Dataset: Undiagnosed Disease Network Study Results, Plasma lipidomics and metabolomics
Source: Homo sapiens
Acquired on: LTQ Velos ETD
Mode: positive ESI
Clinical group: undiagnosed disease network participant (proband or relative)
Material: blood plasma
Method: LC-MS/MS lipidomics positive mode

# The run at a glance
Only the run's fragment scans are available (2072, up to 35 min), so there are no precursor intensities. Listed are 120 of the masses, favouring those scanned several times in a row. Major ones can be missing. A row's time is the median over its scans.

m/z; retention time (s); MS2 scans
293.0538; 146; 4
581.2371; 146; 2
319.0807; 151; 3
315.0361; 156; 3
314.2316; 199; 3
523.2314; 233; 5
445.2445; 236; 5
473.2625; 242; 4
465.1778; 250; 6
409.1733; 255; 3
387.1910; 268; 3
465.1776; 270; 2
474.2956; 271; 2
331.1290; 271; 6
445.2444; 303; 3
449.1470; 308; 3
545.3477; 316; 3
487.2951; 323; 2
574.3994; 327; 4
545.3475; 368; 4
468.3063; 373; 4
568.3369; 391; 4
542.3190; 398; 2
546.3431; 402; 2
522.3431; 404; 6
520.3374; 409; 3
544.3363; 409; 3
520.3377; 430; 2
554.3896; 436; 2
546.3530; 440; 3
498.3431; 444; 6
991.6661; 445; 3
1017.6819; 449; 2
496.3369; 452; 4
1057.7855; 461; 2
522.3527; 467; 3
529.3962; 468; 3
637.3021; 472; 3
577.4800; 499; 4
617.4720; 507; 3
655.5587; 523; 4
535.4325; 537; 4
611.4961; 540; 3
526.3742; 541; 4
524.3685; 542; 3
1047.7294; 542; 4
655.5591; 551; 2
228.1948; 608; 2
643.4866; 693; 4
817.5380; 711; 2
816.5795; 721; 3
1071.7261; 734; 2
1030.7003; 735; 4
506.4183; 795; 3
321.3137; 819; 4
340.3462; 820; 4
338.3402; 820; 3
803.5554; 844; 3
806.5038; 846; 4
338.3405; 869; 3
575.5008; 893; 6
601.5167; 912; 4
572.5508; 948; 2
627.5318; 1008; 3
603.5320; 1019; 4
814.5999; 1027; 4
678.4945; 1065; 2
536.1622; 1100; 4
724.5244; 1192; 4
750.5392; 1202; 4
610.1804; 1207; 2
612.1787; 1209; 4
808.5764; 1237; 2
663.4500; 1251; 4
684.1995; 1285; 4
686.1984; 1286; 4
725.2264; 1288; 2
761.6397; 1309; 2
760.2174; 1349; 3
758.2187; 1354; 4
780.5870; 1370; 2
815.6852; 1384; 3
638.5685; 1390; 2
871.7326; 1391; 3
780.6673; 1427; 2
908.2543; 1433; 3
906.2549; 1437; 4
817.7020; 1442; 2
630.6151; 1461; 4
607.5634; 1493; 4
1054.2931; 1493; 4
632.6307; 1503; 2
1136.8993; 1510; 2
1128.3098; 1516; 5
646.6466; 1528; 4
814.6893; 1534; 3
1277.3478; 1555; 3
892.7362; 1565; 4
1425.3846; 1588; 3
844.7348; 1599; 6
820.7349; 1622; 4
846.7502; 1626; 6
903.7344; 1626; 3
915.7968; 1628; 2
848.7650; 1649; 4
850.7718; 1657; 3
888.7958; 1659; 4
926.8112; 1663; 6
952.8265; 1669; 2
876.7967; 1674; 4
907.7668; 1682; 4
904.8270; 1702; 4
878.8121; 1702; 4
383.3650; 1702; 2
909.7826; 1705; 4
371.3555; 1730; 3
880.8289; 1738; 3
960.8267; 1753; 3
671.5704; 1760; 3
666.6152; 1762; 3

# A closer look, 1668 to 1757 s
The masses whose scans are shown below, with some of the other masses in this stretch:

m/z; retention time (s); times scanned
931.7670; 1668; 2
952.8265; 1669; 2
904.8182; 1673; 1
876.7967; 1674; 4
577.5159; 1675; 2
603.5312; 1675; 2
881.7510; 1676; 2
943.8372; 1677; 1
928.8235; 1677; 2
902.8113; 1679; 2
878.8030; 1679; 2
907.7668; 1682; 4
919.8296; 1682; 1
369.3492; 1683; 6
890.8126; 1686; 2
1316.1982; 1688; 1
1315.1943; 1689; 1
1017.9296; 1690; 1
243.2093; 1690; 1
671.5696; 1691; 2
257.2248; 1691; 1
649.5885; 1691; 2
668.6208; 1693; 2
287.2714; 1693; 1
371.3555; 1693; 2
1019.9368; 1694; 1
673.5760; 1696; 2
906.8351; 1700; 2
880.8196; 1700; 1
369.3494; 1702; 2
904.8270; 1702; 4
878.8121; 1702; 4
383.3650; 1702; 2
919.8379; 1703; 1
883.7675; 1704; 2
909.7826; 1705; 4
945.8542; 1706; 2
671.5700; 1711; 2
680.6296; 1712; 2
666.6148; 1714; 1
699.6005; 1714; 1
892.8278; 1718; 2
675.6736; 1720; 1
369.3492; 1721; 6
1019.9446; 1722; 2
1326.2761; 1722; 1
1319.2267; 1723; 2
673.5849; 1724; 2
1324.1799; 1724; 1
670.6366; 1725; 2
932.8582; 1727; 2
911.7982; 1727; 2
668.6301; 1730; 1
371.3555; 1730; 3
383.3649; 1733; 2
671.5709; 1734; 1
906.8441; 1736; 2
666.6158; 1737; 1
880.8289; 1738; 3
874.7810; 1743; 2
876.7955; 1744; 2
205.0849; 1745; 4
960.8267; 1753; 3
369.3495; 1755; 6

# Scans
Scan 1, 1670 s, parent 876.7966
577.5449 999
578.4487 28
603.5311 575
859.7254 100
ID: Ion formula probably C55H106NO6+.

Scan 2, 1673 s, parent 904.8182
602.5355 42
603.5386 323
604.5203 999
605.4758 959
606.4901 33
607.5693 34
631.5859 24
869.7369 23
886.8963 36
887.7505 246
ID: Ion formula probably C57H108NO6+. The selected precursor is its M+2 isotope peak.

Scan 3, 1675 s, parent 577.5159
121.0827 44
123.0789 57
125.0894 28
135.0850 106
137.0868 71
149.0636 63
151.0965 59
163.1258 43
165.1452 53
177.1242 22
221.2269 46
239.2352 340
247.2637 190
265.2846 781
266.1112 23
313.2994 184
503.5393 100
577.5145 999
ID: Ion formula probably C37H69O4+. A better scan would help confirm this. Some main peaks are unassigned, so the spectrum may be mixed.

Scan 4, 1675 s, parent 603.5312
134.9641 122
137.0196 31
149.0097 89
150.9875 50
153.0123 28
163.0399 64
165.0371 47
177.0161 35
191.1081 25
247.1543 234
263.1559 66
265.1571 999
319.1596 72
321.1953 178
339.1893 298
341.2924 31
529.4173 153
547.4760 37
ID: Ion formula C39H71O4+; adduct and structure open. A better scan would help confirm this.

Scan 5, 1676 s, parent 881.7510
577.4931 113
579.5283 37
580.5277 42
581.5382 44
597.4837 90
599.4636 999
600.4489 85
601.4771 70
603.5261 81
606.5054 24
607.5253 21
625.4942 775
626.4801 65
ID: Ion C55H102NaO6+, likely [M+Na]+ of C55H102O6; structure open. A better scan would help confirm this.
Peak assignments:
601.4771: C36H66NaO5+
599.4636: C36H64NaO5+
597.4837: C37H66NaO4+
577.4931: C38H66NaO2+

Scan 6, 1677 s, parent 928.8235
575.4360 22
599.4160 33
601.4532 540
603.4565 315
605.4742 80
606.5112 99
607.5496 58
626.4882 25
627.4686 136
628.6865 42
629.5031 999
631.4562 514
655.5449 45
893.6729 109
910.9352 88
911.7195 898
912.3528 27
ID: Ion formula probably C59H108NO6+. The selected precursor is its M+2 isotope peak.

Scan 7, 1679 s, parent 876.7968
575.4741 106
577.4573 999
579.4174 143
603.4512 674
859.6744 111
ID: Elutes with scan 5, and together they fit one molecule, C55H102O6, as [M+Na]+ there and [M+NH4]+ here. So this ion is probably C55H106NO6+.

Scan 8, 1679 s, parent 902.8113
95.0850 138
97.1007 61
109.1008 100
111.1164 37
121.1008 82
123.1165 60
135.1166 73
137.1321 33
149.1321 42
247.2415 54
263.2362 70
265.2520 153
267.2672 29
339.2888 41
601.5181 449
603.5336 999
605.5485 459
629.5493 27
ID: [M+NH4]+ of TG 54:3, C57H104O6 (rule-based lipid annotation).
Peak assignments:
605.5485: C39H73O4+
603.5336: C39H71O4+
601.5181: C39H69O4+
339.2888: C21H39O3+
265.2520: C18H33O+
263.2362: C18H31O+
247.2415: C18H31+
149.1321: C11H17+
135.1166: C10H15+
123.1165: C9H15+
121.1008: C9H13+
109.1008: C8H13+
97.1007: C7H13+
95.0850: C7H11+

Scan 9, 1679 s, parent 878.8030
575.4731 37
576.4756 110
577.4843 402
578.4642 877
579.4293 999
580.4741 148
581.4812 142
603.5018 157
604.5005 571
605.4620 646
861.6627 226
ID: Ion formula probably C55H106NO6+. The selected precursor is its M+2 isotope peak.

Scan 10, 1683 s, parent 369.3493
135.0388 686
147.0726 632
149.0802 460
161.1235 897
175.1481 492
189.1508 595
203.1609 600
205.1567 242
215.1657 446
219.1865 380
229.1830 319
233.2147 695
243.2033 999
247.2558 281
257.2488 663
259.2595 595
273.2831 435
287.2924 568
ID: Ion formula probably C27H45+. A better scan would help confirm this. Some main peaks are unassigned, so the spectrum may be mixed.

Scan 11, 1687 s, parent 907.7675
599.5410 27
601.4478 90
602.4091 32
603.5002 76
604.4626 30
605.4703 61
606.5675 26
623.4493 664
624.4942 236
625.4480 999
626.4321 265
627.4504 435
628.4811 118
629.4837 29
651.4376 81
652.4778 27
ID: Comes out with scan 8, and the two masses fit one molecule, C57H104O6, as [M+NH4]+ there and [M+Na]+ here. The ion is then C57H104NaO6+.

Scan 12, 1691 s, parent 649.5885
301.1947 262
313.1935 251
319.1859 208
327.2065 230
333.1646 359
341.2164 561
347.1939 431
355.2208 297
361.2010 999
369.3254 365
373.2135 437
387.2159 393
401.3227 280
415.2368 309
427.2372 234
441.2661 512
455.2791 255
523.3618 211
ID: Ion formula probably C45H77O2+. A better scan would help confirm this. Some main peaks are unassigned, so the spectrum may be mixed.

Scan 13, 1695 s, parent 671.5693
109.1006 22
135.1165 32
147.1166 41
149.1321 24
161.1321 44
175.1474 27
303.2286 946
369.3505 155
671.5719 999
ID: A weak lead: CE 18:2, C45H76O2, [M+Na]+.
Peak assignments:
671.5719: C45H76NaO2+ precursor
369.3505: C27H45+
303.2286: C18H32NaO2+
161.1321: C12H17+
147.1166: C11H15+

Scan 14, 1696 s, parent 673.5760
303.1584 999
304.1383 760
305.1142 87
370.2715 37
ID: Ion formula C45H76NaO2+; adduct and structure open. The selected precursor is its M+2 isotope peak.

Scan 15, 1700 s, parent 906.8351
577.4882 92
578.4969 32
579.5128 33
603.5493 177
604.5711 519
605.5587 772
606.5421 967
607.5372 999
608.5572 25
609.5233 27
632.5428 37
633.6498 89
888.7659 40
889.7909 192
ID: Ion formula C57H110NO6+; adduct and structure open. The selected precursor is its M+2 isotope peak.

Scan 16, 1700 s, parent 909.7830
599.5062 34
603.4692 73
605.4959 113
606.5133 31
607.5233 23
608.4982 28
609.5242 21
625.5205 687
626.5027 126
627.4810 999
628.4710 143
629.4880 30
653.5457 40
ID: Ion formula probably C59H105O6+. Another ion of the same compound would help confirm this.

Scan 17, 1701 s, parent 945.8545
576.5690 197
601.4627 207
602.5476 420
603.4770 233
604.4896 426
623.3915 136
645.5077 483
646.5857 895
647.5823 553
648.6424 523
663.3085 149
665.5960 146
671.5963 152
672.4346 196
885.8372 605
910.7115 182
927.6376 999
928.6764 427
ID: Ion formula probably C59H113N2O6+. Another ion of the same compound would help confirm this.
Peak assignments:
885.8372: C57H109N2O4+ loss of C2H4O2
671.5963: C44H79O4+
647.5823: C41H77NO4+•
604.4896: C37H66NO5+
602.5476: C39H72NO3+
576.5690: C38H74NO2+

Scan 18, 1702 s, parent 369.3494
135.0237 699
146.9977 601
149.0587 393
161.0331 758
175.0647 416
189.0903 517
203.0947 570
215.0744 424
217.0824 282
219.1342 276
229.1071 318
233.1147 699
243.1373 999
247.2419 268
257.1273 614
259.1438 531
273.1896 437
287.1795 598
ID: Ion formula C27H45+; adduct and structure open. A better scan would help confirm this. Some main peaks are unassigned, so the spectrum may be mixed.

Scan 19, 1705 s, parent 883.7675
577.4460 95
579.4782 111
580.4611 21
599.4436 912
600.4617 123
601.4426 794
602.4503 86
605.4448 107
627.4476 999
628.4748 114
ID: Ion formula C55H104NaO6+; adduct and structure open. A better scan would help confirm this.

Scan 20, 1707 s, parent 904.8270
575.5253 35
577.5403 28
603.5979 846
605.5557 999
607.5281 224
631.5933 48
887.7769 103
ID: Ion formula C57H110NO6+; adduct and structure open. A better scan would help confirm this.

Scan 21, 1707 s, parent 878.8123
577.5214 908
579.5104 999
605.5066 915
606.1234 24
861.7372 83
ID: Ion formula C55H108NO6+; adduct and structure open. Some main peaks are unassigned, so the spectrum may be mixed.

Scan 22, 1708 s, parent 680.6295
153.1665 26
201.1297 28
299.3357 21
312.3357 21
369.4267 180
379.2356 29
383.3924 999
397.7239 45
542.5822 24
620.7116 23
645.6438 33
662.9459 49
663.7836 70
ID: Ion formula probably C46H82NO2+. A better scan would help confirm this. Some main peaks are unassigned, so the spectrum may be mixed.

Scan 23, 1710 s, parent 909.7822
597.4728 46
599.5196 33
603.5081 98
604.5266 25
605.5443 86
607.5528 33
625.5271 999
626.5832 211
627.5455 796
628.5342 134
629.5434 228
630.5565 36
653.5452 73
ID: Ion formula C57H106NaO6+; adduct and structure open. A better scan would help confirm this.

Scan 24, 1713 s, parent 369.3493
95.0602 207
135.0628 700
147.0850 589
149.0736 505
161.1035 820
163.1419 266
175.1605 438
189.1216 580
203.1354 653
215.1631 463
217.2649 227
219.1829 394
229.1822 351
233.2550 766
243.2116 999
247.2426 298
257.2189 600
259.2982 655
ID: Ion formula probably C27H45+. A better scan would help confirm this. Some main peaks are unassigned, so the spectrum may be mixed.

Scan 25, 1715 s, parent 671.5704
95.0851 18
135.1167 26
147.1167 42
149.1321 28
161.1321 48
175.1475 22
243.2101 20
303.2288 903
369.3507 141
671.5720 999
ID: A weak lead: CE 18:2, C45H76O2, [M+Na]+.
Peak assignments:
671.5720: C45H76NaO2+ precursor
369.3507: C27H45+
303.2288: C18H32NaO2+
161.1321: C12H17+
147.1167: C11H15+

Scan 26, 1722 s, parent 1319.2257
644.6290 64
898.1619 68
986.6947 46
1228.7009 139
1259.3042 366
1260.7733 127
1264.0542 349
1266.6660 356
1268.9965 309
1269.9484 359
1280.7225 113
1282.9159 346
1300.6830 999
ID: Ion formula probably C90H160NO4+. Another ion of the same compound would help confirm this. Some main peaks are unassigned, so the spectrum may be mixed.

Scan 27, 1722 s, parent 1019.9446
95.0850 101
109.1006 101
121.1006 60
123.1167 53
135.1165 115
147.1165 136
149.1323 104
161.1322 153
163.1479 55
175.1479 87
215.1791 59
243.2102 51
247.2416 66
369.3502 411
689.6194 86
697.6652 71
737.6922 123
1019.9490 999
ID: Ion C72H123O2+, likely [M+H]+ of C72H122O2; structure open. A better scan would help confirm this.
Peak assignments:
1019.9490: C72H123O2+ precursor
737.6922: C54H89+
697.6652: C51H85+
689.6194: C48H81O2+
369.3502: C27H45+
247.2416: C18H31+
243.2102: C18H27+
215.1791: C16H23+
175.1479: C13H19+
163.1479: C12H19+
161.1322: C12H17+
149.1323: C11H17+
147.1165: C11H15+
135.1165: C10H15+
123.1167: C9H15+
121.1006: C9H13+
109.1006: C8H13+
95.0850: C7H11+
Chance of each structure for C72H122O2 [M+H]+:
CC(C)CCCC(C)C1CCC2C3CC=C4CC(CCCCCCCCC=CCCCCCCCC(=O)OC5CCC6(C)C(=CCC7C6CCC6(C)C(C(C)CCCC(C)C)CCC76)C5)CCC4(C)C3CCC12C (0.25)
other (0.75)

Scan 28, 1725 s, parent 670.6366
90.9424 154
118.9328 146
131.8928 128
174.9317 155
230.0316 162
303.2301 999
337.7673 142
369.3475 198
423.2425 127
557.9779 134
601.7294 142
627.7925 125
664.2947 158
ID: Ion formula probably C45H82NO2+. The selected precursor is its M+2 isotope peak.

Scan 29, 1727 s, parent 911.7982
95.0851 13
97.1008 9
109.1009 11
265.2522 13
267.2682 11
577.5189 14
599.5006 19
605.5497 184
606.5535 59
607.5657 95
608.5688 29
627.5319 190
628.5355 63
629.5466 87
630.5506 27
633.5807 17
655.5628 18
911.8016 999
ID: Ion C57H108NaO6+, likely [M+Na]+ of C57H108O6; structure open.
Peak assignments:
911.8016: C57H108NaO6+ precursor
655.5628: C41H76NaO4+
633.5807: C41H77O4+
627.5319: C39H72NaO4+
607.5657: C39H75O4+
605.5497: C39H73O4+
599.5006: C37H68NaO4+
577.5189: C37H69O4+
267.2682: C18H35O+
265.2522: C18H33O+
109.1009: C8H13+
97.1008: C7H13+
95.0851: C7H11+

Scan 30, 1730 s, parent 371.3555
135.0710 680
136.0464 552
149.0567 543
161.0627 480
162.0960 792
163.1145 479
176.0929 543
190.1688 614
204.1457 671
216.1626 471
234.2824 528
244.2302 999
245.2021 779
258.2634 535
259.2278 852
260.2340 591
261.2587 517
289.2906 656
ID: Ion formula probably C27H45+. The selected precursor is its M+2 isotope peak.

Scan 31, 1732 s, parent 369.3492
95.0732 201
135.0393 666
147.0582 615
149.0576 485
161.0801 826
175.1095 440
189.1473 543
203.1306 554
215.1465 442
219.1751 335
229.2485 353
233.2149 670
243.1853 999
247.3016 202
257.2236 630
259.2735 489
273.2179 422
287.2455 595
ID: Ion formula C27H45+; adduct and structure open. A better scan would help confirm this. Some main peaks are unassigned, so the spectrum may be mixed.

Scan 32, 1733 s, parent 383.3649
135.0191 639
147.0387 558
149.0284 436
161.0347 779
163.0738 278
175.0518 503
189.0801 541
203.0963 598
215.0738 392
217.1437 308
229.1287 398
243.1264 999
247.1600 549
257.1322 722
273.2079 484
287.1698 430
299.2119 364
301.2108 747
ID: Ion formula C28H47+; adduct and structure open. A better scan would help confirm this. Some main peaks are unassigned, so the spectrum may be mixed.

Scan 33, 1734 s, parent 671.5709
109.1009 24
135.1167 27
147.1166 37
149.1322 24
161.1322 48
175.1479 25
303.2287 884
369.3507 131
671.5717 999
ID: A weak lead: CE 18:2, C45H76O2, [M+Na]+.
Peak assignments:
671.5717: C45H76NaO2+ precursor
369.3507: C27H45+
303.2287: C18H32NaO2+
161.1322: C12H17+
147.1166: C11H15+

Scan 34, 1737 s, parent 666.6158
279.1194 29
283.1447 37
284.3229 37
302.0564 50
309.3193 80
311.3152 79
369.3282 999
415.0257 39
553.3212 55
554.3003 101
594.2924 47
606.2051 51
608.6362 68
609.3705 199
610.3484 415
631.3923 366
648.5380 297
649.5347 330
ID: Comes out with scan 33, and together they fit one molecule, C45H76O2, as [M+Na]+ there and [M+NH4]+ here. The ion is then C45H80NO2+.

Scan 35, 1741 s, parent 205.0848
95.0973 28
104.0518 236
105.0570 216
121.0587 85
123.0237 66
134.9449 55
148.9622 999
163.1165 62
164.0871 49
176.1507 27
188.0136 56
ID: Ion formula probably C12H13O3+. A better scan would help confirm this. Some main peaks are unassigned, so the spectrum may be mixed.

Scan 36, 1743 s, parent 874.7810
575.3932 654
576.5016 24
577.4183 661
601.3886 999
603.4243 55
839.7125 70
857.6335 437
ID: Ion formula probably C55H104NO6+. Some main peaks are unassigned, so the spectrum may be mixed.

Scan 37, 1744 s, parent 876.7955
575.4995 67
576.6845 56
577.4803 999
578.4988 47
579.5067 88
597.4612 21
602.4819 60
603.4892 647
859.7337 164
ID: Ion formula probably C55H106NO6+.
Peak assignments:
577.4803: C36H65O5+
575.4995: C37H67O4+

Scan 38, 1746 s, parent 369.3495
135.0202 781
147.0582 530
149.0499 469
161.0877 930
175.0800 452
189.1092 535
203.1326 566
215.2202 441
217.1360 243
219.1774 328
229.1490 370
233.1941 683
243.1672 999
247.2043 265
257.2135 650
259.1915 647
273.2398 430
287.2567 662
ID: Ion formula C27H45+; adduct and structure open. A better scan would help confirm this. Some main peaks are unassigned, so the spectrum may be mixed.

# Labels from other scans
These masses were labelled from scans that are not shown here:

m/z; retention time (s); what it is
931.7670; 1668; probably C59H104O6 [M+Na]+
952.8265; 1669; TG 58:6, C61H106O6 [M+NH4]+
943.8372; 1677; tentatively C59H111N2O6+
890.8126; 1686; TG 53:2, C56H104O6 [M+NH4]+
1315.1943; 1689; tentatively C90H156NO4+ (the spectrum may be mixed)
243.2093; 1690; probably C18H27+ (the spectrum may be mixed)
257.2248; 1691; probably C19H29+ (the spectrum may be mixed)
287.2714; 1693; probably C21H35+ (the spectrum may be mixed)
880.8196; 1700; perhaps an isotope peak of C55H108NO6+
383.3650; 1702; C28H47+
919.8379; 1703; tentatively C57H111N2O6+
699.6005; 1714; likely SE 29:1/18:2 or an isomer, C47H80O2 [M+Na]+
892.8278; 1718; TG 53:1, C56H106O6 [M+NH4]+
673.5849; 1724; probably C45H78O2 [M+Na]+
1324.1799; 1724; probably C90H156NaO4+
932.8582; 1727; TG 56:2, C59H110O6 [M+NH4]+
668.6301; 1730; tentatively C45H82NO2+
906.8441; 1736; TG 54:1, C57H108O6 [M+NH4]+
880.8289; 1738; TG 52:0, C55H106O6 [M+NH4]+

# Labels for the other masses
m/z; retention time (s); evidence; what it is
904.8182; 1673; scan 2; perhaps an isotope peak of C57H108NO6+
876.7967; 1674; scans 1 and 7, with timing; probably [M+NH4]+ of the molecule that gives 881.7510 (C55H102O6)
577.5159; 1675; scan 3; tentatively C37H69O4+ (the spectrum may be mixed)
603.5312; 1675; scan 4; probably C39H71O4+
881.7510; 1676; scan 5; probably C55H102O6 [M+Na]+
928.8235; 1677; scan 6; perhaps an isotope peak of C59H108NO6+
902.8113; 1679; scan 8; TG 54:3, C57H104O6 [M+NH4]+
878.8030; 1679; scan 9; perhaps an isotope peak of C55H106NO6+
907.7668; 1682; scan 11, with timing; probably [M+Na]+ of the molecule that gives 902.8113 (TG 54:3)
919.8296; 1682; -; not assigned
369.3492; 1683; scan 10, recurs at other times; tentatively C27H45+ (the spectrum may be mixed) (perhaps background, or a peak's tail)
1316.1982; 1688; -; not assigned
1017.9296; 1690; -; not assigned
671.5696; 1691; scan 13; tentatively CE 18:2, C45H76O2 [M+Na]+
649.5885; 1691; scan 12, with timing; probably [M+H]+ of the molecule that gives 671.5696 (tentatively CE 18:2)
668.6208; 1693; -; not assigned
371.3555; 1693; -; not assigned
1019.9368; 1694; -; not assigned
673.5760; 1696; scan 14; perhaps an isotope peak of C45H76NaO2+
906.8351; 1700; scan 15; perhaps an isotope peak of C57H110NO6+
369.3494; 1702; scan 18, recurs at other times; probably C27H45+ (the spectrum may be mixed) (perhaps background, or a peak's tail)
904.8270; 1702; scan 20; probably C57H110NO6+
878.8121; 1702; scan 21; probably C55H108NO6+ (the spectrum may be mixed)
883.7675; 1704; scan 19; probably C55H104NaO6+
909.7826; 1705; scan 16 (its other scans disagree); tentatively C59H105O6+
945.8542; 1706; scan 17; tentatively C59H113N2O6+
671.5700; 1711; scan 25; tentatively CE 18:2, C45H76O2 [M+Na]+
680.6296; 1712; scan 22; tentatively C46H82NO2+ (the spectrum may be mixed)
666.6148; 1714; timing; probably [M+NH4]+ of the molecule that gives 671.5700 (tentatively CE 18:2)
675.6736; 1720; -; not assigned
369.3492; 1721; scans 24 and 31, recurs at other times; tentatively C27H45+ (the spectrum may be mixed) (perhaps background, or a peak's tail)
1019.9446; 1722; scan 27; probably C72H122O2 [M+H]+
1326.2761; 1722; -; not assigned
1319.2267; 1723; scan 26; tentatively C90H160NO4+ (the spectrum may be mixed)
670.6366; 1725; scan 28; perhaps an isotope peak of C45H82NO2+
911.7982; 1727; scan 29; probably C57H108O6 [M+Na]+
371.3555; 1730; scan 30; perhaps an isotope peak of C27H45+
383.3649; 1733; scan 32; probably C28H47+ (the spectrum may be mixed)
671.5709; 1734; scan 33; tentatively CE 18:2, C45H76O2 [M+Na]+
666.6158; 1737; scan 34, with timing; probably [M+NH4]+ of the molecule that gives 671.5709 (tentatively CE 18:2)
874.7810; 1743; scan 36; tentatively C55H104NO6+ (the spectrum may be mixed)
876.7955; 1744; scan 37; tentatively C55H106NO6+
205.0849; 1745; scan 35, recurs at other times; tentatively C12H13O3+ (the spectrum may be mixed) (perhaps background, or a peak's tail)
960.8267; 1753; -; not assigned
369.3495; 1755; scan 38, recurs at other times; probably C27H45+ (the spectrum may be mixed) (perhaps background, or a peak's tail)

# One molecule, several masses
- At 1676 s, 2 masses probably come from one molecule, C55H102O6: 881.7510 [M+Na]+ and 876.7967 [M+NH4]+.
- At 1679 s, 2 masses probably come from one molecule, TG 54:3 (C57H104O6): 902.8113 [M+NH4]+ and 907.7668 [M+Na]+.
- At 1691 s, 2 masses probably come from one molecule, tentatively CE 18:2 (C45H76O2): 671.5696 [M+Na]+ and 649.5885 [M+H]+.
- At 1711 s, 2 masses probably come from one molecule, tentatively CE 18:2 (C45H76O2): 671.5700 [M+Na]+ and 666.6148 [M+NH4]+.
- At 1734 s, 2 masses probably come from one molecule, tentatively CE 18:2 (C45H76O2): 671.5709 [M+Na]+ and 666.6158 [M+NH4]+.